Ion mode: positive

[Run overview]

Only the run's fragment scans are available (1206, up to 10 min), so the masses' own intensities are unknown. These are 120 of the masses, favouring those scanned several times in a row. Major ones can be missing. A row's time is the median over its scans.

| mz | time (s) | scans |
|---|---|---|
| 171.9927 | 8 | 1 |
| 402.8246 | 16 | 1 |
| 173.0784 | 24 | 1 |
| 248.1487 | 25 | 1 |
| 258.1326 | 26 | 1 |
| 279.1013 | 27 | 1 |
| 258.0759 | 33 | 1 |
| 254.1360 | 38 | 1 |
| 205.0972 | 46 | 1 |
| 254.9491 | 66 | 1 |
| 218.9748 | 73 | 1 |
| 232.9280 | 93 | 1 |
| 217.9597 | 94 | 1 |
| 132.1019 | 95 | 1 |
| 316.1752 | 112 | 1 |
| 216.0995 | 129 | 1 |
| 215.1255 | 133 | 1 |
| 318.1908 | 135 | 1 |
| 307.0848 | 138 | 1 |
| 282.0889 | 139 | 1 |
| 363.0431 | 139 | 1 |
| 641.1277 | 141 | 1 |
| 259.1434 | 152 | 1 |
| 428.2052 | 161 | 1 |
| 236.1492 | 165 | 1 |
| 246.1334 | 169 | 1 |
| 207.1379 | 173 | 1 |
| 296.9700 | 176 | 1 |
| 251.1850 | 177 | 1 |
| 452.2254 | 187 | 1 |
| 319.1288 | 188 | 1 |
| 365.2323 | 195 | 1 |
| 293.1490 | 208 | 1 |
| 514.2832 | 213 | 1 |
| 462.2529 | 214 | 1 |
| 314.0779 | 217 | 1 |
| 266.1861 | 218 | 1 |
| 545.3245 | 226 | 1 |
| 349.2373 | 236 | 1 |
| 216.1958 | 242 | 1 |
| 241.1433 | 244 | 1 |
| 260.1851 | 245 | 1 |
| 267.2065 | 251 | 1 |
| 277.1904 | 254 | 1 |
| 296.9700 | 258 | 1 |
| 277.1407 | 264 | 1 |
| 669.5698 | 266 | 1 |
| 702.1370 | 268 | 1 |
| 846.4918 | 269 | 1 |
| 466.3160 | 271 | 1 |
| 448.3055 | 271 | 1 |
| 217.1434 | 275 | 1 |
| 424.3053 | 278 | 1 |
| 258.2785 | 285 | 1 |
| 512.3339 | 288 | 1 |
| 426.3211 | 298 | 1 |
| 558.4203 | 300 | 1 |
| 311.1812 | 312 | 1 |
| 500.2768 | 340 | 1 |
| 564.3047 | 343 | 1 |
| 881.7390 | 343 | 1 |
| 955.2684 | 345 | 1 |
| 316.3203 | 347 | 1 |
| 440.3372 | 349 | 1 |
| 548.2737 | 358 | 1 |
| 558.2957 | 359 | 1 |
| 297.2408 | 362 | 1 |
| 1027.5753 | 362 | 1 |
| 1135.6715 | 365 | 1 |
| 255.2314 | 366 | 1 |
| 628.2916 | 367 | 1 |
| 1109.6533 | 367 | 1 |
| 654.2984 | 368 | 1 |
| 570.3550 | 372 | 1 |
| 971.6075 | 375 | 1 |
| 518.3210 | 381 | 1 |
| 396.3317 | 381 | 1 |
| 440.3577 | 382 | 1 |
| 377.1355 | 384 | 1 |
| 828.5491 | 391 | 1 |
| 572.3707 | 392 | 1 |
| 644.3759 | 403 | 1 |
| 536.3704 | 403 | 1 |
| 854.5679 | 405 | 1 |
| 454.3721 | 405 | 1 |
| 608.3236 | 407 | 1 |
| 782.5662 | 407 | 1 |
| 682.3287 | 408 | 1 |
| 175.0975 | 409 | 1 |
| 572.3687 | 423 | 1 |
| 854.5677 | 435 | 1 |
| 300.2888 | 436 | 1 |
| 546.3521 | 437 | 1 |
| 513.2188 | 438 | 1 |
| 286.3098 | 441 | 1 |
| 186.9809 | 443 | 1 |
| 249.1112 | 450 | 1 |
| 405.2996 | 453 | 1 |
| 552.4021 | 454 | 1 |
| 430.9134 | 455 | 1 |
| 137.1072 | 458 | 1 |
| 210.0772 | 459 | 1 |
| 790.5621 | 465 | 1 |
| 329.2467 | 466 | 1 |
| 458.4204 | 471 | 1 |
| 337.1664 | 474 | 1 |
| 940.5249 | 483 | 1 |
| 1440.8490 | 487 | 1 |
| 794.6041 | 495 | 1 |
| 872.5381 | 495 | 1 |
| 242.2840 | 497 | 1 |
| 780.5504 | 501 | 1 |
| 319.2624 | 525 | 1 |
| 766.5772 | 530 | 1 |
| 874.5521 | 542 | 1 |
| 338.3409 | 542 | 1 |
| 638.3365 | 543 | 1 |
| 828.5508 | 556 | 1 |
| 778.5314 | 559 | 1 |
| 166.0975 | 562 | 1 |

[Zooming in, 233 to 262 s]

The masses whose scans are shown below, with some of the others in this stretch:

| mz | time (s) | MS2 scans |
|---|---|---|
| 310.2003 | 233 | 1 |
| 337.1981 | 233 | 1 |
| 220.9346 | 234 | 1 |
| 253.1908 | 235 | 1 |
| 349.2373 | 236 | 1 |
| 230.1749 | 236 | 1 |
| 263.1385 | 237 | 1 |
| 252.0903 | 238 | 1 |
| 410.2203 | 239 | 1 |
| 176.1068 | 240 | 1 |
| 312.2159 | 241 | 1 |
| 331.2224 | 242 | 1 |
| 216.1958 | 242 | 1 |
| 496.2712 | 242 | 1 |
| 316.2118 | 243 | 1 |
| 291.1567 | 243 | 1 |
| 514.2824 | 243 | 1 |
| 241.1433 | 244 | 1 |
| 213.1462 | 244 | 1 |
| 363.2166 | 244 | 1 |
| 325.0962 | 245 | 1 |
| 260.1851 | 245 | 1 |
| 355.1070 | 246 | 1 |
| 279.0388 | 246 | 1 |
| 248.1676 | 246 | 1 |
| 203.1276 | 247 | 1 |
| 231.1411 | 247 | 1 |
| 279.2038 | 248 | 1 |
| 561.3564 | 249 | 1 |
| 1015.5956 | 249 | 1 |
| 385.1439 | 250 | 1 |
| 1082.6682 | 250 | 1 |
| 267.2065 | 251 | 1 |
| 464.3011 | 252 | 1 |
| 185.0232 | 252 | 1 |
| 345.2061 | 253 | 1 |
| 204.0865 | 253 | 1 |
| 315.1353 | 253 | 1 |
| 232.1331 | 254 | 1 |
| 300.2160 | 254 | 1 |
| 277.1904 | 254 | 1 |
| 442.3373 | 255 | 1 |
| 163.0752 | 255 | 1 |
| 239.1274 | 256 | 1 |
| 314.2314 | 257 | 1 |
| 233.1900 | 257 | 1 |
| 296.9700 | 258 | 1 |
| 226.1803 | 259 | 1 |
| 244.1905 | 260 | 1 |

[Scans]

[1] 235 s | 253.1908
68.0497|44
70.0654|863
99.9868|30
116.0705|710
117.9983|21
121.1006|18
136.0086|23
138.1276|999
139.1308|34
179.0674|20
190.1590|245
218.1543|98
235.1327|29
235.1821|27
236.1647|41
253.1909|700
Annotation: Ion formula probably C14H25N2O2+. Class: Carboxylic acids and derivatives.
Peak assignments:
253.1909 = C14H25N2O2+ (precursor)
236.1647 = C14H22NO2+ (loss of NH3)
218.1543 = C14H20NO+ (loss of H2O + NH3)
190.1590 = C13H20N+ (loss of CH5NO2)
138.1276 = C9H16N+ (loss of C5H9NO2)
116.0705 = C5H10NO2+ (loss of C9H15N)
70.0654 = C4H8N+ (loss of C10H17NO2)
68.0497 = C4H6N+ (loss of C10H19NO2)

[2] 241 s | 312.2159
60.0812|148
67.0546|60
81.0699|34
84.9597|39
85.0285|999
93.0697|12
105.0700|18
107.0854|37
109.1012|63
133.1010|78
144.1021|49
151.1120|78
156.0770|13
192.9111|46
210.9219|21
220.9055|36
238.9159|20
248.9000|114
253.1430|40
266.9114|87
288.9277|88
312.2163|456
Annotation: acylcarnitine; CAR 10:2; C17H29NO4; [M+H]+. Double-bond position and branching are not determined.
Peak assignments:
312.2163 = C17H30NO4+ (precursor)
151.1120 = C10H15O+ (loss of C7H15NO3)
144.1021 = C7H14NO2+ (loss of C10H16O2)
133.1010 = C10H13+ (loss of C7H17NO4)
109.1012 = C8H13+
85.0285 = C4H5O2+
67.0546 = C5H7+
60.0812 = C3H10N+

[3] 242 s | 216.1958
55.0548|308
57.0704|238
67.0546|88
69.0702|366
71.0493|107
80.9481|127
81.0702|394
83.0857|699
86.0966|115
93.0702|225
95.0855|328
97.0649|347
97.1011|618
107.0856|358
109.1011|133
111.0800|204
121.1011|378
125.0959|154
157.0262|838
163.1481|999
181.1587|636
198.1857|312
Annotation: The ion is C12H26NO2+.
Structure candidates for C12H25NO2 [M+H]+, most likely first:
12-hydroxydodecanamide, NC(=O)CCCCCCCCCCCO: 0.15
3-hydroxydodecanamide, CCCCCCCCCC(O)CC(N)=O: 0.07
none of these: 0.78
Peak assignments:
198.1857 = C12H24NO+ (loss of H2O)
181.1587 = C12H21O+ (loss of H2O + NH3)
163.1481 = C12H19+ (loss of 2 H2O + NH3)
121.1011 = C9H13+
111.0800 = C7H11O+
109.1011 = C8H13+
107.0856 = C8H11+
97.1011 = C7H13+ (loss of C5H13NO2)
97.0649 = C6H9O+
95.0855 = C7H11+
93.0702 = C7H9+
86.0966 = C5H12N+ (loss of C7H14O2)
83.0857 = C6H11+ (loss of C6H15NO2)
81.0702 = C6H9+
71.0493 = C4H7O+ (loss of C8H19NO)
69.0702 = C5H9+ (loss of C7H17NO2)
67.0546 = C5H7+
57.0704 = C4H9+ (loss of C8H17NO2)
55.0548 = C4H7+ (loss of C8H19NO2)

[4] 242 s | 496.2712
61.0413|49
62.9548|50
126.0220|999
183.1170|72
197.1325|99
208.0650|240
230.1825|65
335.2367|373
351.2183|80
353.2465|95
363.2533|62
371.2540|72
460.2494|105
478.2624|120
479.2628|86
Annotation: The ion is C26H42NO6S+.
Peak assignments:
478.2624 = C26H40NO5S+ (loss of H2O)
363.2533 = C22H35O4+ (loss of C4H7NO2S)
353.2465 = C24H33O2+
335.2367 = C24H31O+
197.1325 = C15H17+
183.1170 = C14H15+
126.0220 = C2H8NO3S+

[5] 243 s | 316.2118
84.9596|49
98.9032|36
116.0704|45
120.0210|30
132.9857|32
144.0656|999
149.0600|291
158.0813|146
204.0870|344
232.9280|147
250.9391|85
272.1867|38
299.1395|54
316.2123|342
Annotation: Ion C16H30NO5+, likely [M+H]+ of C16H29NO5; structure open.
Peak assignments:
316.2123 = C16H30NO5+ (precursor)
204.0870 = C8H14NO5+ (loss of C8H16)
158.0813 = C7H12NO3+ (loss of C9H18O2)
149.0600 = C9H9O2+
144.0656 = C6H10NO3+ (loss of C10H20O2)
116.0704 = C5H10NO2+

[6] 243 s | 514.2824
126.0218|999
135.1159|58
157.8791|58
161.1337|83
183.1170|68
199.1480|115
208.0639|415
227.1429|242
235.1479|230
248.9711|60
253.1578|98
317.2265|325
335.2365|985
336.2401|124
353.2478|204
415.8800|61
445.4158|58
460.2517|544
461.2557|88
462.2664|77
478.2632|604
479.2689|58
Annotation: [M+H]+ of C26H43NO7S; best candidate, uncertain: 7-oxo-taurodeoxycholate, CC(CCC(=O)NCCS(=O)(=O)O)C1CCC2C3C(=O)CC4CC(O)CCC4(C)C3CC(O)C12C. Class: Steroids and steroid derivatives.
Structure candidates for C26H43NO7S [M+H]+, most likely first:
7-oxo-taurodeoxycholate, CC(CCC(=O)NCCS(=O)(=O)O)C1CCC2C3C(=O)CC4CC(O)CCC4(C)C3CC(O)C12C: 0.51
none of these: 0.49
Peak assignments:
478.2632 = C26H40NO5S+ (loss of 2 H2O)
460.2517 = C26H38NO4S+ (loss of 3 H2O)
353.2478 = C24H33O2+
335.2365 = C24H31O+
317.2265 = C24H29+
253.1578 = C18H21O+
235.1479 = C18H19+
227.1429 = C16H19O+
208.0639 = C7H14NO4S+
199.1480 = C15H19+
183.1170 = C14H15+
135.1159 = C10H15+
126.0218 = C2H8NO3S+

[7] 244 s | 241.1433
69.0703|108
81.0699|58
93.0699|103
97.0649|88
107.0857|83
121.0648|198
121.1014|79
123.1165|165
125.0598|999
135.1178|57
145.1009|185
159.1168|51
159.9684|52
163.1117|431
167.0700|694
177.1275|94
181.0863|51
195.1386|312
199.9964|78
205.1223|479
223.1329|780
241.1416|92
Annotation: Ion C13H21O4+, likely [M+H]+ of C13H20O4; structure open.
Peak assignments:
241.1416 = C13H21O4+ (precursor)
223.1329 = C13H19O3+ (loss of H2O)
205.1223 = C13H17O2+ (loss of 2 H2O)
195.1386 = C12H19O2+ (loss of CH2O2)
181.0863 = C10H13O3+ (loss of C3H8O)
177.1275 = C12H17O+ (loss of CH2O2 + H2O)
167.0700 = C9H11O3+ (loss of C4H10O)
163.1117 = C11H15O+ (loss of C2H6O3)
159.1168 = C12H15+
145.1009 = C11H13+
135.1178 = C10H15+ (loss of C3H6O4)
125.0598 = C7H9O2+ (loss of C6H12O2)
123.1165 = C9H15+ (loss of C4H6O4)
121.1014 = C9H13+ (loss of C4H8O4)
121.0648 = C8H9O+ (loss of C5H12O3)
107.0857 = C8H11+ (loss of C5H10O4)
97.0649 = C6H9O+ (loss of C7H12O3)
93.0699 = C7H9+ (loss of C6H12O4)
81.0699 = C6H9+ (loss of C7H12O4)
69.0703 = C5H9+ (loss of C8H12O4)

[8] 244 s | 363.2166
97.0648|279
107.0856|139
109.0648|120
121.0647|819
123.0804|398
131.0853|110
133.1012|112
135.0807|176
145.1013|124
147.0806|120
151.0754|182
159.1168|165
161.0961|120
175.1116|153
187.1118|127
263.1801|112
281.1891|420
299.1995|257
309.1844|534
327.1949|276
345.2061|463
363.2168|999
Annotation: Ion C21H31O5+, likely [M+H]+ of C21H30O5; structure open.
Structure candidates for C21H30O5 [M+H]+, most likely first:
Hydrocortisone, CC12CCC(=O)C=C1CCC1C2C(O)CC2(C)C1CCC2(O)C(=O)CO: 0.13
6-Hydroxycorticosterone, CC12CCC(=O)C=C1C(O)CC1C2C(O)CC2(C)C(C(=O)CO)CCC12: 0.07
CC12CCC(=O)C=C1CCC1C2C(O)CC2(C=O)C(C(O)CO)CCC12: 0.06
CC12CCC(=O)C=C1CCC1C2C(O)CC2(C)C(C(=O)C(O)O)CCC12: 0.05
none of these: 0.69
Peak assignments:
363.2168 = C21H31O5+ (precursor)
345.2061 = C21H29O4+ (loss of H2O)
327.1949 = C21H27O3+ (loss of 2 H2O)
309.1844 = C21H25O2+ (loss of 3 H2O)
299.1995 = C20H27O2+ (loss of CH2O2 + H2O)
281.1891 = C20H25O+
263.1801 = C20H23+
187.1118 = C13H15O+ (loss of C8H16O4)
175.1116 = C12H15O+ (loss of C9H16O4)
161.0961 = C11H13O+
159.1168 = C12H15+
151.0754 = C9H11O2+
147.0806 = C10H11O+
145.1013 = C11H13+
135.0807 = C9H11O+
133.1012 = C10H13+
131.0853 = C10H11+
123.0804 = C8H11O+
121.0647 = C8H9O+
109.0648 = C7H9O+
107.0856 = C8H11+
97.0648 = C6H9O+

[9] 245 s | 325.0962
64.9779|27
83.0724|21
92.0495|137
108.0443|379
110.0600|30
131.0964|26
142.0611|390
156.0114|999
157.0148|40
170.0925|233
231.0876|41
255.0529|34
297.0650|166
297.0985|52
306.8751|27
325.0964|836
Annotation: Ion C13H17N4O4S+, likely [M+H]+ of C13H16N4O4S; structure open.
Structure candidates for C13H16N4O4S [M+H]+, most likely first:
CCOc1nc(NS(=O)(=O)c2ccc(N)cc2)cc(OC)n1 (in silico): 0.09
CCOc1cc(NS(=O)(=O)c2ccc(N)cc2)nc(OC)n1 (in silico): 0.05
CCOc1cc(OC)nc(NS(=O)(=O)c2ccc(N)cc2)n1 (in silico): 0.03
none of these: 0.83
Peak assignments:
325.0964 = C13H17N4O4S+ (precursor)
297.0650 = C11H13N4O4S+ (loss of C2H4)
231.0876 = C11H11N4O2+ (loss of C2H6O2S)
170.0925 = C7H12N3O2+ (loss of C6H5NO2S)
156.0114 = C6H6NO2S+ (loss of C7H11N3O2)
142.0611 = C5H8N3O2+ (loss of C8H9NO2S)
108.0443 = C6H6NO+
92.0495 = C6H6N+

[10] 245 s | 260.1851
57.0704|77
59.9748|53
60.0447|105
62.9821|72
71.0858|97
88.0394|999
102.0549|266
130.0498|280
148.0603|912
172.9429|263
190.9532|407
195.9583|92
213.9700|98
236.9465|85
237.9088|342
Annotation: The ion is C13H26NO4+.
Peak assignments:
148.0603 = C5H10NO4+ (loss of C8H16)
130.0498 = C5H8NO3+ (loss of C8H18O)
102.0549 = C4H8NO2+ (loss of C9H18O2)
88.0394 = C3H6NO2+ (loss of C10H20O2)
71.0858 = C5H11+ (loss of C8H15NO4)
60.0447 = C2H6NO+
57.0704 = C4H9+

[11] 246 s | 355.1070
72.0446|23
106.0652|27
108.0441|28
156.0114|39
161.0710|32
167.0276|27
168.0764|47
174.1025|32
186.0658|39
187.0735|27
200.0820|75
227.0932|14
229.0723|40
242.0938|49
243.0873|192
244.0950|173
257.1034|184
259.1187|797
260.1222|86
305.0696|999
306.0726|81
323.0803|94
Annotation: Ion C14H19N4O5S+, likely [M+H]+ of C14H18N4O5S; structure open.
Peak assignments:
323.0803 = C13H15N4O4S+ (loss of CH4O)
305.0696 = C13H13N4O3S+
259.1187 = C13H15N4O2+ (loss of CH4O3S)
257.1034 = C13H13N4O2+
244.0950 = C12H12N4O2+•
243.0873 = C12H11N4O2+
229.0723 = C11H9N4O2+
200.0820 = C11H10N3O+ (loss of C3H9NO4S)
168.0764 = C7H10N3O2+ (loss of C7H9NO3S)

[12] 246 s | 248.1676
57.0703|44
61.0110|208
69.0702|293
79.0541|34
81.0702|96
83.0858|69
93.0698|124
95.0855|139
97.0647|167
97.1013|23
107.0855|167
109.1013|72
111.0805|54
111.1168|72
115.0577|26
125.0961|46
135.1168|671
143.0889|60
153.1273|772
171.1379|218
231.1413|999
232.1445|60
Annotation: The ion is C12H26NO2S+.
Peak assignments:
231.1413 = C12H23O2S+ (loss of NH3)
171.1379 = C10H19O2+ (loss of C2H7NS)
153.1273 = C10H17O+
143.0889 = C8H15S+ (loss of C4H11NO2)
135.1168 = C10H15+
125.0961 = C8H13O+
111.1168 = C8H15+ (loss of C4H11NO2S)
111.0805 = C7H11O+
109.1013 = C8H13+
107.0855 = C8H11+
97.0647 = C6H9O+
95.0855 = C7H11+
93.0698 = C7H9+
83.0858 = C6H11+ (loss of C6H15NO2S)
81.0702 = C6H9+
69.0702 = C5H9+ (loss of C7H17NO2S)
61.0110 = C2H5S+ (loss of C10H21NO2)
57.0703 = C4H9+ (loss of C8H17NO2S)

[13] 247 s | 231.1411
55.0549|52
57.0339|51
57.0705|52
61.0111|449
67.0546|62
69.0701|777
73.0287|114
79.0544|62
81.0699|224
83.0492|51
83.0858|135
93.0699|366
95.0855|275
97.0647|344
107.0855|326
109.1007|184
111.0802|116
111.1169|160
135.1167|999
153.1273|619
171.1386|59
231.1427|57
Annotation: The ion is C12H23O2S+.
Peak assignments:
231.1427 = C12H23O2S+ (precursor)
171.1386 = C10H19O2+ (loss of C2H4S)
153.1273 = C10H17O+ (loss of C2H6OS)
135.1167 = C10H15+
111.1169 = C8H15+ (loss of C4H8O2S)
111.0802 = C7H11O+ (loss of C5H12OS)
109.1007 = C8H13+ (loss of C4H10O2S)
107.0855 = C8H11+
97.0647 = C6H9O+ (loss of C6H14OS)
95.0855 = C7H11+ (loss of C5H12O2S)
93.0699 = C7H9+
83.0858 = C6H11+ (loss of C6H12O2S)
83.0492 = C5H7O+ (loss of C7H16OS)
81.0699 = C6H9+ (loss of C6H14O2S)
79.0544 = C6H7+
73.0287 = C3H5O2+ (loss of C9H18S)
69.0701 = C5H9+ (loss of C7H14O2S)
67.0546 = C5H7+ (loss of C7H16O2S)
61.0111 = C2H5S+ (loss of C10H18O2)
57.0705 = C4H9+ (loss of C8H14O2S)
57.0339 = C3H5O+ (loss of C9H18OS)
55.0549 = C4H7+ (loss of C8H16O2S)

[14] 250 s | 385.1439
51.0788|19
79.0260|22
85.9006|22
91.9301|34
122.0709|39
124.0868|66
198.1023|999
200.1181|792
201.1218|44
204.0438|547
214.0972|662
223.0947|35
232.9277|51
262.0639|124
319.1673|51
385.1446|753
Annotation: Ion C18H21N6O2S+, likely [M+H]+ of C18H20N6O2S; structure open. Class: Benzene and substituted derivatives.
Structure candidates for C18H20N6O2S [M+H]+, most likely first:
Cc1cc(C)nc(Nc2ccc(S(=O)(=O)Nc3nc(C)cc(C)n3)cc2)n1 (in silico): 0.23
none of these: 0.77
Peak assignments:
385.1446 = C18H21N6O2S+ (precursor)
319.1673 = C18H19N6+ (loss of H2O2S)
262.0639 = C12H12N3O2S+ (loss of C6H9N3)
214.0972 = C12H12N3O+ (loss of C6H9N3OS)
200.1181 = C12H14N3+ (loss of C6H7N3O2S)
124.0868 = C6H10N3+

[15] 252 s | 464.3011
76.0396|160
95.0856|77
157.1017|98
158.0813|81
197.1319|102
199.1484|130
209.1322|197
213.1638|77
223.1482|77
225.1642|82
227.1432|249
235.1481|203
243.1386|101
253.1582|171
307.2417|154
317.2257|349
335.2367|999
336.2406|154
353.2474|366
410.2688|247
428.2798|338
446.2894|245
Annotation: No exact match. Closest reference: glycocholic acid, CC(CCC(=O)NCC(=O)O)C1CCC2C3C(O)CC4CC(O)CCC4(C)C3CC(O)C12C ([M+H]+ 466.3163), shifted by -2.0157 (-H2). So [M+H]+ of C26H41NO6. The link is tentative.
Peak assignments:
446.2894 = C26H40NO5+ (loss of H2O)
428.2798 = C26H38NO4+ (loss of 2 H2O)
410.2688 = C26H36NO3+ (loss of 3 H2O)
353.2474 = C24H33O2+
335.2367 = C24H31O+
317.2257 = C24H29+
307.2417 = C23H31+
253.1582 = C18H21O+
235.1481 = C18H19+
227.1432 = C16H19O+
225.1642 = C17H21+
223.1482 = C17H19+
213.1638 = C16H21+
209.1322 = C16H17+
199.1484 = C15H19+
197.1319 = C15H17+
158.0813 = C7H12NO3+
157.1017 = C12H13+
76.0396 = C2H6NO2+

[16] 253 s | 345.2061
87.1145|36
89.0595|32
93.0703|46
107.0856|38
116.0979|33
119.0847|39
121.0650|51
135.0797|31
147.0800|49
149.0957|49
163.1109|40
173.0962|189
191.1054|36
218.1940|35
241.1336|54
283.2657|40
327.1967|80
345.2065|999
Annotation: The ion is C21H29O4+.
Structure candidates for C21H28O4 [M+H]+, most likely first:
21-hydroxypregn-4-ene-3,11,20-trione, CC12CCC(=O)C=C1CCC1C2C(=O)CC2(C)C(C(=O)CO)CCC12: 0.14
CC12C=CC(=O)C=C1CCC1C2C(O)CC2(C)C(C(=O)CO)CCC12: 0.10
CC12CCC(O)=CC1=CCC1C2C(=O)CC2(C)C(C(=O)CO)CCC12: 0.09
CC12CCC(=O)CC1=CCC1C2C(=O)CC2(C)C(C(=O)CO)CCC12: 0.07
CC12CC(=O)CC=C1CCC1C2C(=O)CC2(C)C(C(=O)CO)CCC12: 0.07
none of these: 0.53
Peak assignments:
345.2065 = C21H29O4+ (precursor)
327.1967 = C21H27O3+ (loss of H2O)
173.0962 = C12H13O+ (loss of C9H16O3)
163.1109 = C11H15O+ (loss of C10H14O3)
149.0957 = C10H13O+ (loss of C11H16O3)
147.0800 = C10H11O+ (loss of C11H18O3)
135.0797 = C9H11O+
121.0650 = C8H9O+
119.0847 = C9H11+
107.0856 = C8H11+
93.0703 = C7H9+

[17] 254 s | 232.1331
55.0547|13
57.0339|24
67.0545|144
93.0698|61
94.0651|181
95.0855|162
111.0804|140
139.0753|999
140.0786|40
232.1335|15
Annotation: Level 3: related to the [M+H]+ ion of Methfuroxam, Cc1oc(C)c(C(=O)Nc2ccccc2)c1C, with +H2 (+2.0157 Da). Formula C14H17NO2, [M+H]+. Most simply two more hydrogens (a reduced form), position undetermined. The formula is firmer than the structure.
Peak assignments:
232.1335 = C14H18NO2+ (precursor)
139.0753 = C8H11O2+ (loss of C6H7N)
111.0804 = C7H11O+ (loss of C7H7NO)
95.0855 = C7H11+ (loss of C7H7NO2)
94.0651 = C6H8N+ (loss of C8H10O2)
93.0698 = C7H9+ (loss of C7H9NO2)
67.0545 = C5H7+ (loss of C9H11NO2)
57.0339 = C3H5O+ (loss of C11H13NO)
55.0547 = C4H7+ (loss of C10H11NO2)

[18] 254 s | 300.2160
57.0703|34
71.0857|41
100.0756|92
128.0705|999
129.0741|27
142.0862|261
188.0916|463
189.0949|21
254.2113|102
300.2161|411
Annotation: Ion C16H30NO4+, likely [M+H]+ of C16H29NO4; structure open.
Structure candidates for C16H29NO4 [M+H]+, most likely first:
4-(2-ethylhexoxy)-4-oxo-2-pyrrolidin-1-ylbutanoic acid, CCCCC(CC)COC(=O)CC(C(=O)O)N1CCCC1: 0.22
CCCCC(CC)COC(=O)CCN1CCCC1C(=O)O (in silico): 0.08
none of these: 0.70
Peak assignments:
300.2161 = C16H30NO4+ (precursor)
254.2113 = C15H28NO2+ (loss of CH2O2)
188.0916 = C8H14NO4+ (loss of C8H16)
142.0862 = C7H12NO2+ (loss of C9H18O2)
128.0705 = C6H10NO2+ (loss of C10H20O2)
100.0756 = C5H10NO+
71.0857 = C5H11+

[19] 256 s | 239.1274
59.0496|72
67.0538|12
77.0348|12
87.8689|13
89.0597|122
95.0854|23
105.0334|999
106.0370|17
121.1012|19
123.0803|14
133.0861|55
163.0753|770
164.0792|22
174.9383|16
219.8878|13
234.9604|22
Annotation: Ion C13H19O4+, likely [M+H]+ of C13H18O4; structure open.
Structure candidates for C13H18O4 [M+H]+, most likely first:
2-[2-(2-methoxyethoxy)ethoxy]-1-phenylethanone, COCCOCCOCC(=O)c1ccccc1: 0.14
1-(2-hydroxypropoxy)propan-2-yl benzoate, CC(O)COCC(C)OC(=O)c1ccccc1: 0.09
none of these: 0.77
Peak assignments:
163.0753 = C10H11O2+ (loss of C3H8O2)
133.0861 = C6H13O3+ (loss of C7H6O)
105.0334 = C7H5O+ (loss of C6H14O3)
89.0597 = C4H9O2+ (loss of C9H10O2)
59.0496 = C3H7O+ (loss of C10H12O3)

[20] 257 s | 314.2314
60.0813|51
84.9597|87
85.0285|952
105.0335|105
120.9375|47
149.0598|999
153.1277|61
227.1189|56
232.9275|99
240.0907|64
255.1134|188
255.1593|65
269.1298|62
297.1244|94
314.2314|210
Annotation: Fragments are those of a acylcarnitine. Mass fits CAR 10:1, C17H31NO4, as [M+H]+.
Peak assignments:
314.2314 = C17H32NO4+ (precursor)
255.1593 = C14H23O4+ (loss of C3H9N)
153.1277 = C10H17O+ (loss of C7H15NO3)
149.0598 = C9H9O2+
105.0335 = C7H5O+
85.0285 = C4H5O2+
60.0813 = C3H10N+

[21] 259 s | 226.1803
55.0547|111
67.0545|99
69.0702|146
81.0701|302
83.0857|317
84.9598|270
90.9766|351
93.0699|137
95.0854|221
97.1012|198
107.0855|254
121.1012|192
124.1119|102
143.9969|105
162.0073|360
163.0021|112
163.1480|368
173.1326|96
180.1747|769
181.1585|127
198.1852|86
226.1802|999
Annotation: The ion is C13H24NO2+.
Peak assignments:
226.1802 = C13H24NO2+ (precursor)
198.1852 = C12H24NO+ (loss of CO)
181.1585 = C12H21O+ (loss of CH3NO)
180.1747 = C12H22N+ (loss of CH2O2)
173.1326 = C13H17+ (loss of 2 H2O + NH3)
163.1480 = C12H19+ (loss of CH5NO2)
124.1119 = C8H14N+ (loss of C5H10O2)
121.1012 = C9H13+ (loss of C4H11NO2)
107.0855 = C8H11+ (loss of C5H13NO2)
97.1012 = C7H13+ (loss of C6H11NO2)
95.0854 = C7H11+ (loss of C6H13NO2)
93.0699 = C7H9+ (loss of C6H15NO2)
83.0857 = C6H11+ (loss of C7H13NO2)
81.0701 = C6H9+ (loss of C7H15NO2)
69.0702 = C5H9+ (loss of C8H15NO2)
67.0545 = C5H7+ (loss of C8H17NO2)
55.0547 = C4H7+ (loss of C9H17NO2)

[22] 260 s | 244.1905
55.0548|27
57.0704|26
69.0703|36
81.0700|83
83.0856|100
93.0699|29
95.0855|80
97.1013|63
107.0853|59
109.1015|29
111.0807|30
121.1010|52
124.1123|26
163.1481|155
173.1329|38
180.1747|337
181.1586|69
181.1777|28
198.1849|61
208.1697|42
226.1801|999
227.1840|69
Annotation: Ion C13H26NO3+, likely [M+H]+ of C13H25NO3; structure open.
Structure candidates for C13H25NO3 [M+H]+, most likely first:
13-amino-13-oxotridecanoic acid, NC(=O)CCCCCCCCCCCC(=O)O (in silico): 0.21
none of these: 0.79
Peak assignments:
226.1801 = C13H24NO2+ (loss of H2O)
208.1697 = C13H22NO+ (loss of 2 H2O)
198.1849 = C12H24NO+ (loss of CH2O2)
181.1586 = C12H21O+ (loss of CH5NO2)
180.1747 = C12H22N+ (loss of CH2O2 + H2O)
163.1481 = C12H19+
121.1010 = C9H13+
107.0853 = C8H11+
97.1013 = C7H13+ (loss of C6H13NO3)
95.0855 = C7H11+ (loss of C6H15NO3)
83.0856 = C6H11+ (loss of C7H15NO3)
81.0700 = C6H9+ (loss of C7H17NO3)

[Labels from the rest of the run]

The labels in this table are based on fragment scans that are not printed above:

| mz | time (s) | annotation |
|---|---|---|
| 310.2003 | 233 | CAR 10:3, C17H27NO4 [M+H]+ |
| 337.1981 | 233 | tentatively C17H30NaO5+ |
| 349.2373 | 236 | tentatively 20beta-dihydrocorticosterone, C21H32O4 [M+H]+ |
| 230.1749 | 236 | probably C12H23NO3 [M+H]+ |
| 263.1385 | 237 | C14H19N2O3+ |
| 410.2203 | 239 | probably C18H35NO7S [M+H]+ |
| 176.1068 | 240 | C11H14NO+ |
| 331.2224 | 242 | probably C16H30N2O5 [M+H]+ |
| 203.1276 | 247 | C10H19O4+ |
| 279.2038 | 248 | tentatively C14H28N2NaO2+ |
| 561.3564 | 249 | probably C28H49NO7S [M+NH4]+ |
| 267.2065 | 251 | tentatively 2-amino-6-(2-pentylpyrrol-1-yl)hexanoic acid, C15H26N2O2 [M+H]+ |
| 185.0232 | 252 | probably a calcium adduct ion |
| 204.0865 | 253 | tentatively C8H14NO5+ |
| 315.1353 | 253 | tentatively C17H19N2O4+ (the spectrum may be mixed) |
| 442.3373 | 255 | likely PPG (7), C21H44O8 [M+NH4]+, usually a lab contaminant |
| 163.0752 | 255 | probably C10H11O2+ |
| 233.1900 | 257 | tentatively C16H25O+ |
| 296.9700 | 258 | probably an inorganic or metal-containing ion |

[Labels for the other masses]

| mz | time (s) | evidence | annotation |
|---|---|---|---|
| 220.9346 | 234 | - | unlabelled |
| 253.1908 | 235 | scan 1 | tentatively C14H25N2O2+ |
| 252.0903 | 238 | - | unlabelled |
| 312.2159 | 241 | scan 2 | CAR 10:2, C17H29NO4 [M+H]+ |
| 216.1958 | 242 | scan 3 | C12H26NO2+ |
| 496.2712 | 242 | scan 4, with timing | probably [M+H-H2O]+ of the molecule that gives 514.2824 (tentatively 7-oxo-taurodeoxycholate) |
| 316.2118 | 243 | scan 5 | probably C16H29NO5 [M+H]+ |
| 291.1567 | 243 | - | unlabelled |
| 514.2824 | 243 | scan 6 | tentatively 7-oxo-taurodeoxycholate, C26H43NO7S [M+H]+ |
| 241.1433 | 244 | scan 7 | probably C13H20O4 [M+H]+ |
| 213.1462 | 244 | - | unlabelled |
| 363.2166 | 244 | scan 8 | probably C21H30O5 [M+H]+ |
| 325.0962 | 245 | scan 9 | probably C13H16N4O4S [M+H]+ |
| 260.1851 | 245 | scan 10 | C13H26NO4+ |
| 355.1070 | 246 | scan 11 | probably C14H18N4O5S [M+H]+ |
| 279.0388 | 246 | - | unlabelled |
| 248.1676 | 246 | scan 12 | C12H26NO2S+ |
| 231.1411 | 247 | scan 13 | C12H23O2S+ |
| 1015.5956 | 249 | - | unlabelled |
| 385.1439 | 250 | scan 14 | probably C18H20N6O2S [M+H]+ |
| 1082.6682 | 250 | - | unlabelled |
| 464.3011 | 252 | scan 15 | probably C26H41NO6 [M+H]+ |
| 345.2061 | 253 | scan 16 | C21H29O4+ |
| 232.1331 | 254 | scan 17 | probably C14H17NO2 [M+H]+ |
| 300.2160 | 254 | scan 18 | probably C16H29NO4 [M+H]+ |
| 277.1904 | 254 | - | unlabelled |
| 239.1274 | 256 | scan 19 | probably C13H18O4 [M+H]+ |
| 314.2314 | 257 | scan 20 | CAR 10:1, C17H31NO4 [M+H]+ |
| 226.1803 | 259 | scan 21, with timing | probably [M+H-H2O]+ of the molecule that gives 244.1905 (C13H25NO3) |
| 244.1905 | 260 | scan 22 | probably C13H25NO3 [M+H]+ |

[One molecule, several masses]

- At 243 s, 2 masses probably come from one molecule, tentatively 7-oxo-taurodeoxycholate (C26H43NO7S): 514.2824 [M+H]+ and 496.2712 [M+H-H2O]+.
- At 260 s, 2 masses probably come from one molecule, C13H25NO3: 244.1905 [M+H]+ and 226.1803 [M+H-H2O]+.